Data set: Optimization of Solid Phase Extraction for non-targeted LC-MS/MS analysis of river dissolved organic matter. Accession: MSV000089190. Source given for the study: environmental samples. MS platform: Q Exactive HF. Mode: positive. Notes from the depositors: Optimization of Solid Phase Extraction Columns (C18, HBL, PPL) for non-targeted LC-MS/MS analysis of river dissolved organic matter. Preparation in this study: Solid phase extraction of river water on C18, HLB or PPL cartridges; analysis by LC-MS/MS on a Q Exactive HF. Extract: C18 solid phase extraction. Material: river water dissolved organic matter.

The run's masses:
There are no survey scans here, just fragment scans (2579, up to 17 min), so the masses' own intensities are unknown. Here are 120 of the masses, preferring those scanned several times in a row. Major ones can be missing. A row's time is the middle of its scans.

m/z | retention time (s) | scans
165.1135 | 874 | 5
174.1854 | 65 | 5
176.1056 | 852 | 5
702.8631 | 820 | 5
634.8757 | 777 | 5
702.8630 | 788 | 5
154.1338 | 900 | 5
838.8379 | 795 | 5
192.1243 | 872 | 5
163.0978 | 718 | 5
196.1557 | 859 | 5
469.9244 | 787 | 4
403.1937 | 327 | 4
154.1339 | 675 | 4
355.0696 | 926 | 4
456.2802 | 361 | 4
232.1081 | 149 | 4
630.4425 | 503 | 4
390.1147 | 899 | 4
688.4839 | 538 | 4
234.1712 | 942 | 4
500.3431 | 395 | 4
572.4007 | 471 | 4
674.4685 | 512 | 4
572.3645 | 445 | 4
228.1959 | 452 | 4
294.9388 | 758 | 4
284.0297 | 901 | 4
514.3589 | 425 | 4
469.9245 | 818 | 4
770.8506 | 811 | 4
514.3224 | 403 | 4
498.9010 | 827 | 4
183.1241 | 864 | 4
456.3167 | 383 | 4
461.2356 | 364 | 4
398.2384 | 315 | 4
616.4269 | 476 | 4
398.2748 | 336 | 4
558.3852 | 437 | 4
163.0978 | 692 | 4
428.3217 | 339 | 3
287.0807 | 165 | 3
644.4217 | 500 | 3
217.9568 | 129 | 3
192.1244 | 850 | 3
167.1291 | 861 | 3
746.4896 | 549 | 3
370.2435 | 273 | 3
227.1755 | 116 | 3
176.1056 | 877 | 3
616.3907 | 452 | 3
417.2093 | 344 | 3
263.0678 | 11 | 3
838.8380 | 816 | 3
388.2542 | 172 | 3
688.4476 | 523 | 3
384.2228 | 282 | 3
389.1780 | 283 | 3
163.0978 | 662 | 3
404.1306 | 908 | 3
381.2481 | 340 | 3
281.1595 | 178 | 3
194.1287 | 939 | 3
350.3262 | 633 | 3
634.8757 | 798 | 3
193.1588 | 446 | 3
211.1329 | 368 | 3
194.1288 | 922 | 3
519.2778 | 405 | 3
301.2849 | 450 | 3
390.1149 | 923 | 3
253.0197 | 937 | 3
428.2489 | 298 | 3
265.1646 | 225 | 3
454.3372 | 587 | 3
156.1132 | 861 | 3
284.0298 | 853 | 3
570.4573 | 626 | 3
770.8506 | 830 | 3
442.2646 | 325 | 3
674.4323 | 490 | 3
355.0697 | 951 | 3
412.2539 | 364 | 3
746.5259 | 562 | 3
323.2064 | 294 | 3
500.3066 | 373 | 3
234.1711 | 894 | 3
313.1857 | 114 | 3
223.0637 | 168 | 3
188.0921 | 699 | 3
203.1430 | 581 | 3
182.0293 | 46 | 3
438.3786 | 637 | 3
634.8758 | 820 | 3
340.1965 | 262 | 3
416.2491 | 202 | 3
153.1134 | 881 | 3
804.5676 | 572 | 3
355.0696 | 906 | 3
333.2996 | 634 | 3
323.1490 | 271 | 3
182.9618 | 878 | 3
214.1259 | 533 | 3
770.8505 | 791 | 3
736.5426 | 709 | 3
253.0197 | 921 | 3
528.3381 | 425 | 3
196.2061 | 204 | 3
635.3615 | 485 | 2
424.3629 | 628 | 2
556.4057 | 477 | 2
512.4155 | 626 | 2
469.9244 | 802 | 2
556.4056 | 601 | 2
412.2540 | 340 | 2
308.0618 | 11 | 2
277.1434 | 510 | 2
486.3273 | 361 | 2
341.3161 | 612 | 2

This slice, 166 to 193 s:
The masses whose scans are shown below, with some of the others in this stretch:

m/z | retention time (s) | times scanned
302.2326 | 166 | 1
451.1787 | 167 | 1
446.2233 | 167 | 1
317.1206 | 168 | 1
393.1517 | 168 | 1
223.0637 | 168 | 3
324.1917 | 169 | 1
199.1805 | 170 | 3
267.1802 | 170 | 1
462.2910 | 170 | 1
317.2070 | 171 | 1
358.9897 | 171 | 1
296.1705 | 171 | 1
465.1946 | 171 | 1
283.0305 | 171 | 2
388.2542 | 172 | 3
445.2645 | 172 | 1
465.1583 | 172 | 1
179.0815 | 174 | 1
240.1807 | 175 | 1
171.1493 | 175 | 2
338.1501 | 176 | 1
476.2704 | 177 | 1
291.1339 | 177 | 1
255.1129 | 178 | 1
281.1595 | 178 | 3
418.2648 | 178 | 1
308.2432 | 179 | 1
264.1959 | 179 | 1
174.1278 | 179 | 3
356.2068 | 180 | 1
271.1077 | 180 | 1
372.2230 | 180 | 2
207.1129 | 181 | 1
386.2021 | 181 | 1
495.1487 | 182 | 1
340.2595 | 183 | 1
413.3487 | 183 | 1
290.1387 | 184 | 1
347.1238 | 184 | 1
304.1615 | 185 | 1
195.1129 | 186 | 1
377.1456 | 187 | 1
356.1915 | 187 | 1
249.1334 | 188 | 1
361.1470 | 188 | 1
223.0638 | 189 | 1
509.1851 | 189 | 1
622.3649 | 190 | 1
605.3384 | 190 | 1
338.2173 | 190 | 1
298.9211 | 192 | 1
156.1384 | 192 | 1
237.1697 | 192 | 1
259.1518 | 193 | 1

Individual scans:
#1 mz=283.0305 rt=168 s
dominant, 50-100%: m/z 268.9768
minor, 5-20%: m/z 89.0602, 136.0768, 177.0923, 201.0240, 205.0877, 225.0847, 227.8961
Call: Likely inorganic or metal-containing ion. A better scan would help confirm this.

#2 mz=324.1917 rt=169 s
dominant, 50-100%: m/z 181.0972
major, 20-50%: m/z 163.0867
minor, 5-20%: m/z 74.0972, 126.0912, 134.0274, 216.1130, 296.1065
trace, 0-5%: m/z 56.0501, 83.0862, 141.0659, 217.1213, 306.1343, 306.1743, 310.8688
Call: Ranked ion formulas (unconfirmed): C16H26N3O4+, score 0.36. By mass alone: 126.0912 C7H12NO+.

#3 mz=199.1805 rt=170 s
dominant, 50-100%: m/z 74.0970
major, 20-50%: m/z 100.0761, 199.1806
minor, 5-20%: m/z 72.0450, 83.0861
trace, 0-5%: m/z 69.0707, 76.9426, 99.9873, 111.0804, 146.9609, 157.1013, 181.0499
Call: Likely formula C11H22N2O ([M+H]+, ion C11H23N2O+). Likely class: Organic carbonic acids and derivatives.
Candidates for C11H22N2O [M+H]+, with the chance of each: 20% 3-cyclohexyl-1,1-diethylurea, CCN(CC)C(=O)NC1CCCCC1; 80% something else
Annotated peaks: 72.0450 = C3H6NO+; 74.0970 = C4H12N+; 83.0861 = C6H11+; 100.0761 = C5H10NO+ (loss of C6H13N); 199.1806 = C11H23N2O+ precursor

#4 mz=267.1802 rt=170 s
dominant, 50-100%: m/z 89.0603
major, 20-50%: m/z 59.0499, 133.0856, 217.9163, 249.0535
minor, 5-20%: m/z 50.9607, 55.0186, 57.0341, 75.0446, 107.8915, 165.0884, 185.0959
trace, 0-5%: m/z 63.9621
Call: Likely formula C12H26O6 ([M+H]+, ion C12H27O6+).
Candidates for C12H26O6 [M+H]+, with the chance of each: 9% COCCOCCOCCCOCCOCCO (in silico); 8% 2,5,8,11,14,17-Hexaoxaoctadecane, COCCOCCOCCOCCOCCOC; 83% something else
Annotated peaks: 55.0186 = C3H3O+; 57.0341 = C3H5O+; 59.0499 = C3H7O+; 75.0446 = C3H7O2+; 89.0603 = C4H9O2+; 133.0856 = C6H13O3+

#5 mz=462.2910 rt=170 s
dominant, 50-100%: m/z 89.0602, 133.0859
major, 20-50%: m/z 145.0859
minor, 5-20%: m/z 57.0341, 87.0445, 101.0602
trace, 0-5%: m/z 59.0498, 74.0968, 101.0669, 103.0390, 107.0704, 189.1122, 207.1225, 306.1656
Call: Likely formula C19H40O11 ([M+NH4]+, ion C19H44NO11+). Likely class: Glycerolipids.
Candidates for C19H40O11 [M+NH4]+, with the chance of each: 6% OCCOCCOCCOCCOCC(O)COCCOCCOCCOCCO (in silico); 5% OCCOCCOCCOCCOCCOCC(O)COCCOCCOCCO (in silico); 89% something else
Annotated peaks: 57.0341 = C3H5O+; 87.0445 = C4H7O2+; 89.0602 = C4H9O2+; 101.0602 = C5H9O2+; 133.0859 = C6H13O3+; 145.0859 = C7H13O3+

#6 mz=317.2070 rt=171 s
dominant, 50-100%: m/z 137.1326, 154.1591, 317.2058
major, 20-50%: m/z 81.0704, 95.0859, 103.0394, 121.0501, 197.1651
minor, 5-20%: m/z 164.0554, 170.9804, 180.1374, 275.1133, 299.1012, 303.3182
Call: Ranked ion formulas (unconfirmed): C15H29N2O5+, score 0.89. Top candidate: [M+H]+ of C15H28N2O5. If C15H29N2O5+: fragments: 197.1651 C11H21N2O+, 164.0554 C5H10NO5+, 154.1591 C10H20N+, 137.1326 C10H17+, 121.0501 C4H9O4+, 103.0394 C4H7O3+, 95.0859 C7H11+, 81.0704 C6H9+.

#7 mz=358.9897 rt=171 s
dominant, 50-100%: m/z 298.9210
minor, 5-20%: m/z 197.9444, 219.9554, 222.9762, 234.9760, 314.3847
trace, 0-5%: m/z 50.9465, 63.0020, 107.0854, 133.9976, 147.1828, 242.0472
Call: Likely inorganic or metal-containing ion.

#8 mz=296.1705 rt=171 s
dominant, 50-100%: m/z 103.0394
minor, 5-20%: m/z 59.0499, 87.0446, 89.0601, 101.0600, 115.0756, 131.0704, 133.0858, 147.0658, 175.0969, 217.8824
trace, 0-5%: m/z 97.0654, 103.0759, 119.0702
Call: Likely formula C12H22O7 ([M+NH4]+, ion C12H26NO7+).
Candidates for C12H22O7 [M+NH4]+, with the chance of each: 14% 1,4,7,10,13,16-hexaoxacyclooctadecan-2-one, O=C1COCCOCCOCCOCCOCCO1; 10% C=COCCOCCOCCOCCOCC(=O)O; 76% something else
Annotated peaks: 59.0499 = C3H7O+; 87.0446 = C4H7O2+; 89.0601 = C4H9O2+; 101.0600 = C5H9O2+; 103.0394 = C4H7O3+; 115.0756 = C6H11O2+; 131.0704 = C6H11O3+; 133.0858 = C6H13O3+; 147.0658 = C6H11O4+; 175.0969 = C8H15O4+

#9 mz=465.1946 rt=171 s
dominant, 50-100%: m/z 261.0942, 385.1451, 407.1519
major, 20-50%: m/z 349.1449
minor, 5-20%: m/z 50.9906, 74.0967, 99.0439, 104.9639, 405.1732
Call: By mass alone: 99.0439 C5H7O2+, 74.0967 C4H12N+.

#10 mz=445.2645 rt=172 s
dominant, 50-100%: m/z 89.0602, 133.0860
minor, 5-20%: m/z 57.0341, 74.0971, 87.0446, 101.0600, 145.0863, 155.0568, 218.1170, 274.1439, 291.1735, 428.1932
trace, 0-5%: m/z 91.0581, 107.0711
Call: Appears at about the same time as scan 5, and together they fit one molecule, C19H40O11, as [M+NH4]+ there and [M+H]+ here. That would make the ion C19H41O11+.
Annotated peaks: 57.0341 = C3H5O+; 87.0446 = C4H7O2+; 89.0602 = C4H9O2+; 101.0600 = C5H9O2+; 107.0711 = C4H11O3+; 133.0860 = C6H13O3+; 145.0863 = C7H13O3+

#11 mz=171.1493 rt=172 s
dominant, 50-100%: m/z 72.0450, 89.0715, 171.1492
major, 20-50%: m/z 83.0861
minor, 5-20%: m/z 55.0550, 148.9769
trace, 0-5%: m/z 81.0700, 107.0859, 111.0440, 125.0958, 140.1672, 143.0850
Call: Likely formula C9H18N2O ([M+H]+, ion C9H19N2O+).
Candidates for C9H18N2O [M+H]+, with the chance of each: 24% 3-Cyclohexyl-1,1-dimethylurea, CN(C)C(=O)NC1CCCCC1; 76% something else
Annotated peaks: 55.0550 = C4H7+; 72.0450 = C3H6NO+ (loss of C6H13N); 83.0861 = C6H11+ (loss of C3H8N2O); 89.0715 = C3H9N2O+ (loss of C6H10); 171.1492 = C9H19N2O+ precursor

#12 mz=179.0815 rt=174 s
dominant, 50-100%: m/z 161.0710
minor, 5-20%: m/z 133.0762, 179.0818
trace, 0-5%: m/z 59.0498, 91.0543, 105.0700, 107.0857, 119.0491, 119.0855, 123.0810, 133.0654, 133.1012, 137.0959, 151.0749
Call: Composition C9H11N2O2+; not identified further.
Annotated peaks: 133.0762 = C8H9N2+ (loss of CH2O2); 161.0710 = C9H9N2O+ (loss of H2O); 179.0818 = C9H11N2O2+ precursor

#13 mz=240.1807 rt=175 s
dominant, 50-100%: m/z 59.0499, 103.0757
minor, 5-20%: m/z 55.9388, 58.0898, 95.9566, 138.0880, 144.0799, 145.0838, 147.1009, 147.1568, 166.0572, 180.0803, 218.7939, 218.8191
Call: Best structure, with high confidence: Tetraglyme, COCCOCCOCCOCCOC (C10H22O5, [M+NH4]+). Likely class: Organooxygen compounds. A better scan would help confirm this.
Candidates for C10H22O5 [M+NH4]+, with the chance of each: 92% Tetraglyme, COCCOCCOCCOCCOC; 8% something else
Annotated peaks: 59.0499 = C3H7O+; 103.0757 = C5H11O2+ from *CCOCCOC; 147.1009 = C7H15O3+ from *CCOCCOCCOC

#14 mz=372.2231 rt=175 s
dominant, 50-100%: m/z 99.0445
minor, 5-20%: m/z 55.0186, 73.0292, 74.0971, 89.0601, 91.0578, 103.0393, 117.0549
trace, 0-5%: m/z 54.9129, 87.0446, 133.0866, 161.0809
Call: Likely formula C15H30O9 ([M+NH4]+, ion C15H34NO9+). Likely class: Carboxylic acids and derivatives.
Annotated peaks: 55.0186 = C3H3O+; 73.0292 = C3H5O2+; 89.0601 = C4H9O2+; 99.0445 = C5H7O2+; 103.0393 = C4H7O3+; 117.0549 = C5H9O3+; 161.0809 = C7H13O4+

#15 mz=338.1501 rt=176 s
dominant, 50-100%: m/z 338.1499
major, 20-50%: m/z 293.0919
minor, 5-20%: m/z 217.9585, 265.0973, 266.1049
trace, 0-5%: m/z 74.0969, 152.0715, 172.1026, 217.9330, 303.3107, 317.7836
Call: [M+H]+ of C19H19N3O3, probably Zolpidem carboxylic acid, Cc1ccc2nc(-c3ccc(C(=O)O)cc3)c(CC(=O)N(C)C)n2c1. Likely class: Azoles.
Candidates for C19H19N3O3 [M+H]+, with the chance of each: 82% Zolpidem carboxylic acid, Cc1ccc2nc(-c3ccc(C(=O)O)cc3)c(CC(=O)N(C)C)n2c1; 9% Cc1ccc(-c2nc3ccc(C(=O)O)cn3c2CC(=O)N(C)C)cc1; 9% something else
Annotated peaks: 74.0969 = C4H12N+; 152.0715 = C8H10NO2+; 265.0973 = C16H13N2O2+ from *Cc1c(-c2ccc(C(=O)O)cc2)nc2ccc(C)cn12; 266.1049 = C16H14N2O2+•; 293.0919 = C17H13N2O3+ (loss of C2H7N); 338.1499 = C19H20N3O3+ precursor

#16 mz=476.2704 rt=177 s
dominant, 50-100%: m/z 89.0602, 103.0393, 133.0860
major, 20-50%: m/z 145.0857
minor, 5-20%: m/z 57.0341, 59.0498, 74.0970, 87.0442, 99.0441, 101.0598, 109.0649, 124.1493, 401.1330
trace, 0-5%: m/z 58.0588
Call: Likely formula C19H38O12 ([M+NH4]+, ion C19H42NO12+).
Annotated peaks: 57.0341 = C3H5O+; 59.0498 = C3H7O+; 87.0442 = C4H7O2+; 89.0602 = C4H9O2+; 99.0441 = C5H7O2+; 101.0598 = C5H9O2+; 103.0393 = C4H7O3+; 109.0649 = C7H9O+; 133.0860 = C6H13O3+; 145.0857 = C7H13O3+

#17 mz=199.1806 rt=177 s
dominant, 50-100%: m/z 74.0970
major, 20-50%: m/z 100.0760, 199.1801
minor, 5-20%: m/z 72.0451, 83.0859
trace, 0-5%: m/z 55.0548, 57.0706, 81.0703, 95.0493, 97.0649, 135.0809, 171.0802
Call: Likely formula C11H22N2O ([M+H]+, ion C11H23N2O+). Likely class: Organic carbonic acids and derivatives.
Candidates for C11H22N2O [M+H]+, with the chance of each: 20% 3-cyclohexyl-1,1-diethylurea, CCN(CC)C(=O)NC1CCCCC1; 80% something else
Annotated peaks: 72.0451 = C3H6NO+; 74.0970 = C4H12N+; 83.0859 = C6H11+; 100.0760 = C5H10NO+ (loss of C6H13N); 199.1801 = C11H23N2O+ precursor

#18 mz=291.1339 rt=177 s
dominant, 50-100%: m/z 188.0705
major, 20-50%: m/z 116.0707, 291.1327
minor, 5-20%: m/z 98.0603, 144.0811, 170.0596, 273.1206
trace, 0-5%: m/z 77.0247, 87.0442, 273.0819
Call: Likely formula C15H18N2O4 ([M+H]+, ion C15H19N2O4+). Likely class: Indoles and derivatives.
Annotated peaks: 98.0603 = C5H8NO+; 116.0707 = C5H10NO2+; 144.0811 = C10H10N+; 170.0596 = C11H8NO+; 188.0705 = C11H10NO2+; 291.1327 = C15H19N2O4+ precursor

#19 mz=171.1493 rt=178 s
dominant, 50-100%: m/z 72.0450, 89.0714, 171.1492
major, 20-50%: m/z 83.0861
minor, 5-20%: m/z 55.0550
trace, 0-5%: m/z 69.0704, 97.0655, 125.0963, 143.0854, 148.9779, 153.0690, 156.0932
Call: Likely formula C9H18N2O ([M+H]+, ion C9H19N2O+).
Candidates for C9H18N2O [M+H]+, with the chance of each: 24% 3-Cyclohexyl-1,1-dimethylurea, CN(C)C(=O)NC1CCCCC1; 76% something else
Annotated peaks: 55.0550 = C4H7+; 72.0450 = C3H6NO+ (loss of C6H13N); 83.0861 = C6H11+ (loss of C3H8N2O); 89.0714 = C3H9N2O+ (loss of C6H10); 171.1492 = C9H19N2O+ precursor

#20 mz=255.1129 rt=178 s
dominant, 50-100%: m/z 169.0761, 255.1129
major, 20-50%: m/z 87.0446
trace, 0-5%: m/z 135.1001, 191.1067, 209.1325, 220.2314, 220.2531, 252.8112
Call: Likely formula C15H14N2O2 ([M+H]+, ion C15H15N2O2+).
Annotated peaks: 87.0446 = C4H7O2+; 169.0761 = C11H9N2+ (loss of C4H6O2); 255.1129 = C15H15N2O2+ precursor

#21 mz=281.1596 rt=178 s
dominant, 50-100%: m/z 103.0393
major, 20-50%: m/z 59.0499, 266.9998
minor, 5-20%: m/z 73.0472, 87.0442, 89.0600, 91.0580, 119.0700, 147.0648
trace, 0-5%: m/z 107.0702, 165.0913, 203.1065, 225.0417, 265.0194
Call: Likely formula C12H24O7 ([M+H]+, ion C12H25O7+).
Annotated peaks: 59.0499 = C3H7O+; 87.0442 = C4H7O2+; 89.0600 = C4H9O2+; 103.0393 = C4H7O3+; 119.0700 = C5H11O3+; 147.0648 = C6H11O4+

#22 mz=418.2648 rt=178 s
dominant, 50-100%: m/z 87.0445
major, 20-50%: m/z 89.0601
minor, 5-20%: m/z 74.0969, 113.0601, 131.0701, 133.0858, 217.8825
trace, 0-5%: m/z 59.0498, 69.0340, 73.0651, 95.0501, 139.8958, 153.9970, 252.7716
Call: Tentative composition C17H40NO10+.
Annotated peaks: 69.0340 = C4H5O+; 87.0445 = C4H7O2+; 89.0601 = C4H9O2+; 113.0601 = C6H9O2+; 131.0701 = C6H11O3+; 133.0858 = C6H13O3+

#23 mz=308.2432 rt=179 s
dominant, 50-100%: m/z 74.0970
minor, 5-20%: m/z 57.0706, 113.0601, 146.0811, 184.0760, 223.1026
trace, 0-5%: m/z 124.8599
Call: Tentative composition C15H34NO5+.
Annotated peaks: 57.0706 = C4H9+; 74.0970 = C4H12N+; 113.0601 = C6H9O2+; 146.0811 = C6H12NO3+

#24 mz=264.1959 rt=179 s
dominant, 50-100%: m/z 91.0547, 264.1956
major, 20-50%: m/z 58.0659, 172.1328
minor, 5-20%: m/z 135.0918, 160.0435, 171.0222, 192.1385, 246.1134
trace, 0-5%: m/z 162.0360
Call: Likely formula C16H26NO2 ([M]+, ion C16H26NO2+). Likely class: Benzene and substituted derivatives.
Candidates for C16H26NO2 [M]+, with the chance of each: 18% C[N+](C)(CCCCCCC(=O)O)Cc1ccccc1 (in silico); 82% something else
Annotated peaks: 58.0659 = C3H8N+; 91.0547 = C7H7+; 172.1328 = C9H18NO2+ (loss of C7H8); 192.1385 = C12H18NO+ (loss of C4H8O); 264.1956 = C16H26NO2+ precursor

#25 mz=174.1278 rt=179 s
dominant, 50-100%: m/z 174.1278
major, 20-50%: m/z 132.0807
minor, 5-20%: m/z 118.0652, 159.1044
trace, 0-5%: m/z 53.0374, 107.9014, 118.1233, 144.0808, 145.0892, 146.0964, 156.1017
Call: Tentatively 2,2,4-Trimethyl-1,2-dihydroquinoline, CC1=CC(C)(C)Nc2ccccc21 (C12H15N, [M+H]+).
Candidates for C12H15N [M+H]+, with the chance of each: 57% 2,2,4-Trimethyl-1,2-dihydroquinoline, CC1=CC(C)(C)Nc2ccccc21; 7% 3-(2-methylpropyl)-1H-indole, CC(C)Cc1c[nH]c2ccccc12; 4% 3-butyl-1H-indole, CCCCc1c[nH]c2ccccc12; 32% something else
Annotated peaks: 118.0652 = C8H8N+ (loss of C4H8); 132.0807 = C9H10N+ (loss of C3H6); 144.0808 = C10H10N+ (loss of C2H6); 145.0892 = C10H11N+•; 146.0964 = C10H12N+ (loss of C2H4); 159.1044 = C11H13N+•; 174.1278 = C12H16N+ precursor

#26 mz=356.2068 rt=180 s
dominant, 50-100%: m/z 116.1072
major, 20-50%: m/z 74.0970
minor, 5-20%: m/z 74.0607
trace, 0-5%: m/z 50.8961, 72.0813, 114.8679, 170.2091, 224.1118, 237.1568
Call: Likely formula C18H29NO6 ([M+H]+, ion C18H30NO6+).
Candidates for C18H29NO6 [M+H]+, with the chance of each: 18% CC(C)NCC(O)COc1ccc(COCCOC(C)C(=O)O)cc1; 82% something else
Annotated peaks: 72.0813 = C4H10N+; 74.0607 = C3H8NO+; 74.0970 = C4H12N+; 116.1072 = C6H14NO+

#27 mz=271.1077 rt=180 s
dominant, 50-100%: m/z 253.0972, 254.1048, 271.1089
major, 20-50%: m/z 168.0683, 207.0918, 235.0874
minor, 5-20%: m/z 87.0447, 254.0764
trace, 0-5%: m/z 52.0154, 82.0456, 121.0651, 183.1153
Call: Likely formula C15H14N2O3 ([M+H]+, ion C15H15N2O3+).
Annotated peaks: 87.0447 = C4H7O2+; 168.0683 = C11H8N2+•; 207.0918 = C14H11N2+ (loss of CH2O2 + H2O); 235.0874 = C15H11N2O+ (loss of 2 H2O); 253.0972 = C15H13N2O2+ (loss of H2O); 254.1048 = C15H14N2O2+•; 271.1089 = C15H15N2O3+ precursor

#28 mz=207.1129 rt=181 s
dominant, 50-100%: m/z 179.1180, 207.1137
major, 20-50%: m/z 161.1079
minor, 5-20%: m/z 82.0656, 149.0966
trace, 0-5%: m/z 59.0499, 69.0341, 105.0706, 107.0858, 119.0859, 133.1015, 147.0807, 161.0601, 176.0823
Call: Composition C11H15N2O2+; not identified further.
Candidates for C11H16N2O3 [M+H-H2O]+, with the chance of each: 13% O=C(O)C1CCCN1C(=O)C1=NCCCC1 (in silico); 87% something else
Annotated peaks: 69.0341 = C4H5O+; 82.0656 = C5H8N+; 105.0706 = C8H9+; 119.0859 = C9H11+ (loss of C2H4N2O2); 133.1015 = C10H13+ (loss of CH2N2O2); 147.0807 = C10H11O+ (loss of CH4N2O); 149.0966 = C10H13O+ (loss of CH2N2O); 161.1079 = C10H13N2+ (loss of CH2O2); 179.1180 = C10H15N2O+ (loss of CO); 207.1137 = C11H15N2O2+ precursor

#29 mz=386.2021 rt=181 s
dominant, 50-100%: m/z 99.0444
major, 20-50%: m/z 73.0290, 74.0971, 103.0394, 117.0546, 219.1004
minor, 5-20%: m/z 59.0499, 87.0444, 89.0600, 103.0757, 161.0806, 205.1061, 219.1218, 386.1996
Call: Composition C15H32NO10+; not identified further. Likely class: Carboxylic acids and derivatives.
Annotated peaks: 59.0499 = C3H7O+; 73.0290 = C3H5O2+; 87.0444 = C4H7O2+; 89.0600 = C4H9O2+; 99.0444 = C5H7O2+; 103.0394 = C4H7O3+; 103.0757 = C5H11O2+; 117.0546 = C5H9O3+; 161.0806 = C7H13O4+; 386.1996 = C15H32NO10+ precursor

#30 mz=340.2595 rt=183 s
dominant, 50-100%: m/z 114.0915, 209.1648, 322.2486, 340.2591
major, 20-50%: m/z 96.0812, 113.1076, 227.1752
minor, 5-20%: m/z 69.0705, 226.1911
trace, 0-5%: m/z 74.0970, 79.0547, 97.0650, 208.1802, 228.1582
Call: Composition C18H34N3O3+; not identified further. Likely class: Lactams.
Annotated peaks: 69.0705 = C5H9+; 96.0812 = C6H10N+; 113.1076 = C6H13N2+; 114.0915 = C6H12NO+; 209.1648 = C12H21N2O+; 226.1911 = C12H24N3O+; 227.1752 = C12H23N2O2+; 322.2486 = C18H32N3O2+ (loss of H2O); 340.2591 = C18H34N3O3+ precursor

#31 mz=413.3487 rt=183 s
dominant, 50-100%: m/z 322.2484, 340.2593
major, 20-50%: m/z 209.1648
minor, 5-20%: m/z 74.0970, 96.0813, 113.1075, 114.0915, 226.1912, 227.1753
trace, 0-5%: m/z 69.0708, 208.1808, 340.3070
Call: Ranked ion formulas (unconfirmed): C22H45N4O3+, score 0.66. Top candidate: [M+H]+ of C22H44N4O3. If C22H45N4O3+: fragments: 340.2593 C18H34N3O3+, 227.1753 C12H23N2O2+, 226.1912 C12H24N3O+, 209.1648 C12H21N2O+, 114.0915 C6H12NO+, 113.1075 C6H13N2+, 96.0813 C6H10N+, 74.0970 C4H12N+.

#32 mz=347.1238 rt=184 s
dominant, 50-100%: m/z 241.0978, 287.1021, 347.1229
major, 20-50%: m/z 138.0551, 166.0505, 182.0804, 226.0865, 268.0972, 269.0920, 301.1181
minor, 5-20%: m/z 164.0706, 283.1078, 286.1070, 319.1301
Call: Likely formula C17H18N2O6 ([M+H]+, ion C17H19N2O6+).
Annotated peaks: 138.0551 = C7H8NO2+; 164.0706 = C9H10NO2+; 166.0505 = C8H8NO3+; 182.0804 = C9H12NO3+; 226.0865 = C14H12NO2+; 241.0978 = C14H13N2O2+; 268.0972 = C16H14NO3+ (loss of CH5NO3); 269.0920 = C15H13N2O3+ (loss of C2H6O3); 283.1078 = C16H15N2O3+ (loss of CH2O2 + H2O); 286.1070 = C16H16NO4+ (loss of CH3NO2); 287.1021 = C15H15N2O4+ (loss of C2H4O2); 301.1181 = C16H17N2O4+ (loss of CH2O2); 319.1301 = C16H19N2O5+ (loss of CO); 347.1229 = C17H19N2O6+ precursor

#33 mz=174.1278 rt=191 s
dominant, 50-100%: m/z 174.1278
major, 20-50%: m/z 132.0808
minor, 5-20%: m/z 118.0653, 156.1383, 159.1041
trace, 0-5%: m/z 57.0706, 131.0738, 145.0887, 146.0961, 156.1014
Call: Composition C12H16N+; not identified further.
Candidates for C12H15N [M+H]+, with the chance of each: 32% 3-(2-methylpropyl)-1H-indole, CC(C)Cc1c[nH]c2ccccc12; 13% 2,2,4-Trimethyl-1,2-dihydroquinoline, CC1=CC(C)(C)Nc2ccccc21; 4% 3-butyl-1H-indole, CCCCc1c[nH]c2ccccc12; 51% something else
Annotated peaks: 57.0706 = C4H9+; 118.0653 = C8H8N+ (loss of C4H8); 131.0738 = C9H9N+•; 132.0808 = C9H10N+ (loss of C3H6); 145.0887 = C10H11N+•; 146.0961 = C10H12N+ (loss of C2H4); 159.1041 = C11H13N+•; 174.1278 = C12H16N+ precursor

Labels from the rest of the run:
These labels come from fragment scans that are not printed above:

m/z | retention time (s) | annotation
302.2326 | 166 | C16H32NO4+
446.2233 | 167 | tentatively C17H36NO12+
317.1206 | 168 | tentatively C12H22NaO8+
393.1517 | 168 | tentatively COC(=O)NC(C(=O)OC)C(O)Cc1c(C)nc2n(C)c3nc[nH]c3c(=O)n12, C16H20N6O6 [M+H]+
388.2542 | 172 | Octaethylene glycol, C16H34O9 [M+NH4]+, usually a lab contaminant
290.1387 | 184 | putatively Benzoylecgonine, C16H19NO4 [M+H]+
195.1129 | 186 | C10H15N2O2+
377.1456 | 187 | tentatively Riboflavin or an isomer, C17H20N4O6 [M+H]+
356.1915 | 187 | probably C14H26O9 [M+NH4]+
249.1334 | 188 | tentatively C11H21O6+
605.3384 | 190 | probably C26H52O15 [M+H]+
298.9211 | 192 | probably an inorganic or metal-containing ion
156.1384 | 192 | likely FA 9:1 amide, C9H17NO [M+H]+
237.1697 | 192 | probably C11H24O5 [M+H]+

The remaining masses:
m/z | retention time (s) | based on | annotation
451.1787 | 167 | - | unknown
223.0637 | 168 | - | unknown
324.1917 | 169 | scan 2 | unknown
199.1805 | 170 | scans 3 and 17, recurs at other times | probably C11H22N2O [M+H]+ (perhaps background, or a peak's tail)
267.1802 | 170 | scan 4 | probably C12H26O6 [M+H]+
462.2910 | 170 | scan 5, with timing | probably [M+NH4]+ of the molecule that gives 445.2645 (C19H40O11), in a PEG-type series, so probably a contaminant
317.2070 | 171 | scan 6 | unknown
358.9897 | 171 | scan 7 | probably an inorganic or metal-containing ion
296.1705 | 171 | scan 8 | probably C12H22O7 [M+NH4]+, in a PEG-type series, so probably a contaminant
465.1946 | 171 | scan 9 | unknown
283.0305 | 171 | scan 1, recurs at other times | probably an inorganic or metal-containing ion (perhaps background, or a peak's tail)
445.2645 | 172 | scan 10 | probably C19H40O11 [M+H]+, in a PEG-type series, so probably a contaminant
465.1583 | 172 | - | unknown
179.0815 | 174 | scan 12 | C9H11N2O2+
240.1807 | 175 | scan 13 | likely Tetraglyme, C10H22O5 [M+NH4]+, usually a lab contaminant
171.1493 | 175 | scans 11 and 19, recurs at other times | probably C9H18N2O [M+H]+ (perhaps background, or a peak's tail)
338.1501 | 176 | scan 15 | likely Zolpidem carboxylic acid, C19H19N3O3 [M+H]+
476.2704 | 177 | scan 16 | probably C19H38O12 [M+NH4]+
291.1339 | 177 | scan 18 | probably C15H18N2O4 [M+H]+
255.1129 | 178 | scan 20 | probably C15H14N2O2 [M+H]+
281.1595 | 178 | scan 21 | probably C12H24O7 [M+H]+
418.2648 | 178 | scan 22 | tentatively C17H40NO10+
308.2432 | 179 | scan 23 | tentatively C15H34NO5+
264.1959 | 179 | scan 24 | probably C16H26NO2 [M]+
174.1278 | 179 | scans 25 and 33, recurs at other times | tentatively 2,2,4-Trimethyl-1,2-dihydroquinoline, C12H15N [M+H]+, usually a lab contaminant (perhaps background, or a peak's tail)
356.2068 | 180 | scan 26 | probably C18H29NO6 [M+H]+
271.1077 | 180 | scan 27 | probably C15H14N2O3 [M+H]+
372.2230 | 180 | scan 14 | probably C15H30O9 [M+NH4]+
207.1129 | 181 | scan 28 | C11H15N2O2+
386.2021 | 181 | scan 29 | C15H32NO10+
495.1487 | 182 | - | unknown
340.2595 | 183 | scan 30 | C18H34N3O3+
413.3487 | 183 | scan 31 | unknown
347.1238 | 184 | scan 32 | probably C17H18N2O6 [M+H]+
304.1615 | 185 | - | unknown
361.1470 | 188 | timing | probably [M+Na]+ of the molecule that gives 356.1915 (C14H26O9)
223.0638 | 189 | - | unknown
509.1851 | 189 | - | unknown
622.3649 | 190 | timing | probably [M+NH4]+ of the molecule that gives 605.3384 (C26H52O15)
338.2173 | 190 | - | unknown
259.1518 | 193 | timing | probably [M+Na]+ of the molecule that gives 237.1697 (C11H24O5)

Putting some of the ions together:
- At 172 s, 2 masses probably come from one molecule, C19H40O11, in a PEG-type series, so probably a contaminant: 445.2645 [M+H]+ and 462.2910 [M+NH4]+.
- At 187 s, 2 masses probably come from one molecule, C14H26O9: 356.1915 [M+NH4]+ and 361.1470 [M+Na]+.
- At 190 s, 2 masses probably come from one molecule, C26H52O15: 605.3384 [M+H]+ and 622.3649 [M+NH4]+.
- At 192 s, 2 masses probably come from one molecule, C11H24O5: 237.1697 [M+H]+ and 259.1518 [M+Na]+.